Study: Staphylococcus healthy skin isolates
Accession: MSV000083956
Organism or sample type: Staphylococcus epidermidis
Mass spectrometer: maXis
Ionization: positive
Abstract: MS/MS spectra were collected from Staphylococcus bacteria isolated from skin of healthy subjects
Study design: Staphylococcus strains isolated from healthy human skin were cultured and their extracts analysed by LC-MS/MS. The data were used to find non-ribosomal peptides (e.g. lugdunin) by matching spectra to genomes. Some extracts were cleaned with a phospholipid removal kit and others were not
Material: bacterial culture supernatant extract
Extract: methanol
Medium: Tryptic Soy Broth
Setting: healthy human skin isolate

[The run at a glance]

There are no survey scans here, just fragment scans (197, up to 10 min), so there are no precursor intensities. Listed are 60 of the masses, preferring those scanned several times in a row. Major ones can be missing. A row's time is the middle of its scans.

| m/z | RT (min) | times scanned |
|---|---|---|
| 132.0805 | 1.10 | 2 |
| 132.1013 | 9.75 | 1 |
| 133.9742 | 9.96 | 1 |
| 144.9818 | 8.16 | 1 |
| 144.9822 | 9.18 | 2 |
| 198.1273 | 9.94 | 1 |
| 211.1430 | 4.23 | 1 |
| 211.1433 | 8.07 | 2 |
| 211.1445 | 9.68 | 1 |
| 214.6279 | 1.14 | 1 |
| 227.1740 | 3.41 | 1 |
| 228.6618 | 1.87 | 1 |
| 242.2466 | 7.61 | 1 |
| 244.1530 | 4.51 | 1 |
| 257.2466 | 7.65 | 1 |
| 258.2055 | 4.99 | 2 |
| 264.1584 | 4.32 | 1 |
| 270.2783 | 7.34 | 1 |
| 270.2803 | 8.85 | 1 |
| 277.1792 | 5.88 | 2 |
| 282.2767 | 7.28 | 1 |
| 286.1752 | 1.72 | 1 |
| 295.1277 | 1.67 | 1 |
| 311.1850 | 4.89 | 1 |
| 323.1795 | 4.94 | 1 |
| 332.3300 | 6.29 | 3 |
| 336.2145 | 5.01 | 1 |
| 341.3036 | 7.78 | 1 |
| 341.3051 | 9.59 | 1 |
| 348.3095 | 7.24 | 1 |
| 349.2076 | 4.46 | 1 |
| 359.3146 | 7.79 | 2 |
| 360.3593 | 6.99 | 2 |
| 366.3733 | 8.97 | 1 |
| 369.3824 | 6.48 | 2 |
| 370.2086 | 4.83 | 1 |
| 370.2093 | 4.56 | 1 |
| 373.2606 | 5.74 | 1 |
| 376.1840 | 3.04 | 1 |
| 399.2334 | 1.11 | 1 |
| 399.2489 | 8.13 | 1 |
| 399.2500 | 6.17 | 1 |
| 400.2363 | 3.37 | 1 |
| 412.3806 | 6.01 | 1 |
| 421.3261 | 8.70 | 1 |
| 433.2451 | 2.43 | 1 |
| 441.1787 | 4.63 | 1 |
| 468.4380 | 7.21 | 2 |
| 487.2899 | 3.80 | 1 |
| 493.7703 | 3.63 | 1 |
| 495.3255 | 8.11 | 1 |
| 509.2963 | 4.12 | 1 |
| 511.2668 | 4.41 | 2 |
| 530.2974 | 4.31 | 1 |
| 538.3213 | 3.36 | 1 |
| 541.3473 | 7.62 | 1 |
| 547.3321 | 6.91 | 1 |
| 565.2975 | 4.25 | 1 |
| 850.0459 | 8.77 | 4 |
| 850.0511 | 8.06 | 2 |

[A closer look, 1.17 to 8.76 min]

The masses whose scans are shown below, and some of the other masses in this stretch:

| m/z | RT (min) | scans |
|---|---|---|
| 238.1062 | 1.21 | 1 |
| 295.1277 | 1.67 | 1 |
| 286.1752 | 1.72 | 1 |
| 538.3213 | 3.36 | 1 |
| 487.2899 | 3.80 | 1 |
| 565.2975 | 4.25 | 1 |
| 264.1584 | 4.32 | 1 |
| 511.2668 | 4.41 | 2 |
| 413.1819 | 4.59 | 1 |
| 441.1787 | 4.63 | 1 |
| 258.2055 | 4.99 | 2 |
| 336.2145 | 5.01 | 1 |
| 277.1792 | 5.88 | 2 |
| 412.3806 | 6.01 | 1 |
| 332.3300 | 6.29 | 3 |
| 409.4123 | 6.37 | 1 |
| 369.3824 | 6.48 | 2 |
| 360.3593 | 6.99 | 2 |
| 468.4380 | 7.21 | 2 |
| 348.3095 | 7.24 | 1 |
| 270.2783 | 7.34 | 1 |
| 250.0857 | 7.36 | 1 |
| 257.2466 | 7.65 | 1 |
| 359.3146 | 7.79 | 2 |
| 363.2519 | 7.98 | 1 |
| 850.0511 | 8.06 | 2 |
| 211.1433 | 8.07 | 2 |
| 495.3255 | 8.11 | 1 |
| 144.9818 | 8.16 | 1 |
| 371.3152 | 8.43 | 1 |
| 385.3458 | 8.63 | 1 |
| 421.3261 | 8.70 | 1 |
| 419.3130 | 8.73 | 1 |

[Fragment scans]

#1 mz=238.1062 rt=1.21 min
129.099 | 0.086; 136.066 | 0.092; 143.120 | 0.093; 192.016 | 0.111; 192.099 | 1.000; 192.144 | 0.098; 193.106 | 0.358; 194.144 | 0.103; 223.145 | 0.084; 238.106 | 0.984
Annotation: Ion formula probably C12H16NO4+. A better scan would help confirm this.

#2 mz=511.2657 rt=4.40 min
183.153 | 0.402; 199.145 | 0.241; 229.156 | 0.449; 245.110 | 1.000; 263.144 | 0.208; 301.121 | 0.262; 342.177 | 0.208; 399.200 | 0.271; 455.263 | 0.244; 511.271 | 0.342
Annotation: No confident formula. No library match.

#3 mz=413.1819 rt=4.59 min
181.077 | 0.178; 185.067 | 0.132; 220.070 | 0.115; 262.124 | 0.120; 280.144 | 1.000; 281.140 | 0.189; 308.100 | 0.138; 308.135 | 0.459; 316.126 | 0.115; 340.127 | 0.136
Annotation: Precursor loses C5H8O4 to 281.140. Tentative formulas, best first: C21H25N4O5+ 0.45; C19H30N2O6P+ 0.27. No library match.

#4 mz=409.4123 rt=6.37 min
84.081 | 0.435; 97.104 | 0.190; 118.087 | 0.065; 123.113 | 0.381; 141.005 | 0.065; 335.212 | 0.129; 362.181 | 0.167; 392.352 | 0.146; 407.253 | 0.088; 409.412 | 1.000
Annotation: Fragments with one fitting formula: 118.087 C5H12NO2+, 84.081 C5H10N+. Commonly read as 84.081 (lysine or pipecolate immonium), though other structures fit. No confident formula. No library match.

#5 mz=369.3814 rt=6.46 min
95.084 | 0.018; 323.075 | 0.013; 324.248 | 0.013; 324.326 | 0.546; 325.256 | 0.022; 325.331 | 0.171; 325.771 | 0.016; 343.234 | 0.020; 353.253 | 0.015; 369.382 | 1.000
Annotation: C23H49N2O+; most likely C23H48N2O as [M+H]+. No structure assigned. A better scan would help confirm this. (p = 0.71).
Chance of each structure for C23H48N2O [M+H]+: Stearamidopropyl dimethylamine, CCCCCCCCCCCCCCCCCC(=O)NCCCN(C)C 0.22; N-[3-(dimethylamino)propyl]-16-methylheptadecanamide, CC(C)CCCCCCCCCCCCCCC(=O)NCCCN(C)C 0.06; N-[1-(dimethylamino)propan-2-yl]octadecanamide, CCCCCCCCCCCCCCCCCC(=O)NC(C)CN(C)C 0.03; other 0.69
Fragment ions: 324.326 = C21H42NO+ loss of C2H7N; 369.382 = precursor

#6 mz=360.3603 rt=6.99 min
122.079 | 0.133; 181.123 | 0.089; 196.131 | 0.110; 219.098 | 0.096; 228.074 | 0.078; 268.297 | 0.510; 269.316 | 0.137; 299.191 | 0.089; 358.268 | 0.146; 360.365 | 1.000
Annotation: Likely Cetalkonium, CCCCCCCCCCCCCCCC[N+](C)(C)Cc1ccccc1 or a close isomer (C25H46N, [M]+).

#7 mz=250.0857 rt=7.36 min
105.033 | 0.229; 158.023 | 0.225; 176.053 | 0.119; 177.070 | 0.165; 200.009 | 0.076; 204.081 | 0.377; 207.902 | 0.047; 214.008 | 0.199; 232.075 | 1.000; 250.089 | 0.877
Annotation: [M+H]+ of C16H11NO2; best candidate, uncertain: 2-Cyano-3,3-diphenylacrylic acid, N#CC(C(=O)O)=C(c1ccccc1)c1ccccc1. (p = 0.65).
Chance of each structure for C16H11NO2 [M+H]+: 2-Cyano-3,3-diphenylacrylic acid, N#CC(C(=O)O)=C(c1ccccc1)c1ccccc1 0.65; other 0.35
Fragment ions: 105.033 = C7H5O+; 177.070 = C14H9+ loss of C2H3NO2; 204.081 = C15H10N+ loss of CH2O2; 232.075 = C16H10NO+ loss of H2O

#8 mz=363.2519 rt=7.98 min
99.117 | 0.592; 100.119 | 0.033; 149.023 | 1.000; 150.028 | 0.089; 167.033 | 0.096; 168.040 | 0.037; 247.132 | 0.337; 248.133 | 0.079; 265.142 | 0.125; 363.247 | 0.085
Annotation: C22H35O4+; most likely C22H34O4 as [M+H]+. No structure assigned. (p = 0.98). Class: Benzene and substituted derivatives.
Chance of each structure for C22H34O4 [M+H]+: Diisoheptyl phthalate, CC(C)CCCCOC(=O)c1ccccc1C(=O)OCCCCC(C)C 0.24; Diheptyl phthalate, CCCCCCCOC(=O)c1ccccc1C(=O)OCCCCCCC 0.13; bis(4-methylhexyl) benzene-1,2-dicarboxylate, CCC(C)CCCOC(=O)c1ccccc1C(=O)OCCCC(C)CC 0.08; bis(4,4-dimethylpentyl) benzene-1,2-dicarboxylate, CC(C)(C)CCCOC(=O)c1ccccc1C(=O)OCCCC(C)(C)C 0.06; bis(2,4-dimethylpentan-3-yl) benzene-1,2-dicarboxylate, CC(C)C(OC(=O)c1ccccc1C(=O)OC(C(C)C)C(C)C)C(C)C 0.04; other 0.45
Fragment ions: 99.117 = C7H15+; 149.023 = C8H5O3+; 167.033 = C8H7O4+; 247.132 = C15H19O3+; 265.142 = C15H21O4+ loss of C7H14

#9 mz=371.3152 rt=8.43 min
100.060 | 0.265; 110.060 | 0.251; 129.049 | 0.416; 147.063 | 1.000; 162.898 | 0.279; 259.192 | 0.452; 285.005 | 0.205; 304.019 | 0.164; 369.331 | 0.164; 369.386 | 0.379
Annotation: Ion formula probably C22H43O4+. Much of the strong signal is not assigned to this ion.

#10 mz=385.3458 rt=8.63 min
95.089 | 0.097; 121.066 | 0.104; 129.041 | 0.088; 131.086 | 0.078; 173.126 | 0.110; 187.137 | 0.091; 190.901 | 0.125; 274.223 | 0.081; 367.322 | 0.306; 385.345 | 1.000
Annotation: No confident formula. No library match.

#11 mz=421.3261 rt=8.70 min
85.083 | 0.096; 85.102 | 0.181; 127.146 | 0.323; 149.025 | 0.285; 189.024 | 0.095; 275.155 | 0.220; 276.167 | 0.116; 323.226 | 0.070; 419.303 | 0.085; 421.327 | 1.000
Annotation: Fragments with one fitting formula: 127.146 C9H19+, 85.102 C6H13+. No confident formula. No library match.

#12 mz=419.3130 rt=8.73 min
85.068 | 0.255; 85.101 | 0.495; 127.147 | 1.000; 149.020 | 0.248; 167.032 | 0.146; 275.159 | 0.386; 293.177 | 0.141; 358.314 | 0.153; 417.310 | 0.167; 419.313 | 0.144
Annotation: Fragments with one fitting formula: 127.147 C9H19+, 85.101 C6H13+. No confident formula. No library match.

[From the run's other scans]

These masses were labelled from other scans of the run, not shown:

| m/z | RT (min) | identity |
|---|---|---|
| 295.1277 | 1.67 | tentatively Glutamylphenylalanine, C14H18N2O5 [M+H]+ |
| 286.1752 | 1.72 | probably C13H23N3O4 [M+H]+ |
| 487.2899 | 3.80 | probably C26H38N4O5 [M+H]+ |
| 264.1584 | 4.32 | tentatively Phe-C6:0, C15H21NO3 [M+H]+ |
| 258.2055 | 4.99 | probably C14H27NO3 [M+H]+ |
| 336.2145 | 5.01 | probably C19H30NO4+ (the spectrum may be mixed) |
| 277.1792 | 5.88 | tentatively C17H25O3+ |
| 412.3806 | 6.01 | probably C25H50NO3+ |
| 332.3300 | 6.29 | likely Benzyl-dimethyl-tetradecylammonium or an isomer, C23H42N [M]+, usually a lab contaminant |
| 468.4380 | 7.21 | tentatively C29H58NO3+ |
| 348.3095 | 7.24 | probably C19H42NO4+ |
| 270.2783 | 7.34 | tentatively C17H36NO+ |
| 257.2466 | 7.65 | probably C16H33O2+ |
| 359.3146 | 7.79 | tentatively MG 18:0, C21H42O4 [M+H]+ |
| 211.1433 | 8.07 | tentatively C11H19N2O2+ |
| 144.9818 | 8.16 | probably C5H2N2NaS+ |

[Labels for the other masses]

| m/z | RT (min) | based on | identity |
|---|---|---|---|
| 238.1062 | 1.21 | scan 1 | tentatively C12H16NO4+ |
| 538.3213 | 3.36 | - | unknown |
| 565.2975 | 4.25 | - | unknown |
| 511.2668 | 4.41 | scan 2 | unknown |
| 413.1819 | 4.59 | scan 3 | unknown |
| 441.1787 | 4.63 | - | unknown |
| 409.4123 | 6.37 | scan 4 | unknown |
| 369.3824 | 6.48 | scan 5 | probably C23H48N2O [M+H]+ |
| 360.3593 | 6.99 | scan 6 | likely Cetalkonium or an isomer, C25H46N [M]+, usually a lab contaminant |
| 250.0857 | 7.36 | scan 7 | tentatively 2-Cyano-3,3-diphenylacrylic acid, C16H11NO2 [M+H]+ |
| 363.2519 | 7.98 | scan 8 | probably C22H34O4 [M+H]+ |
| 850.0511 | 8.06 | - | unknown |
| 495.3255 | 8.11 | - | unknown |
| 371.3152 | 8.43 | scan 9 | tentatively C22H43O4+ (the spectrum may be mixed) |
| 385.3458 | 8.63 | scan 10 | unknown |
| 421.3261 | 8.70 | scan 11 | unknown |
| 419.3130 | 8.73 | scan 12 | unknown |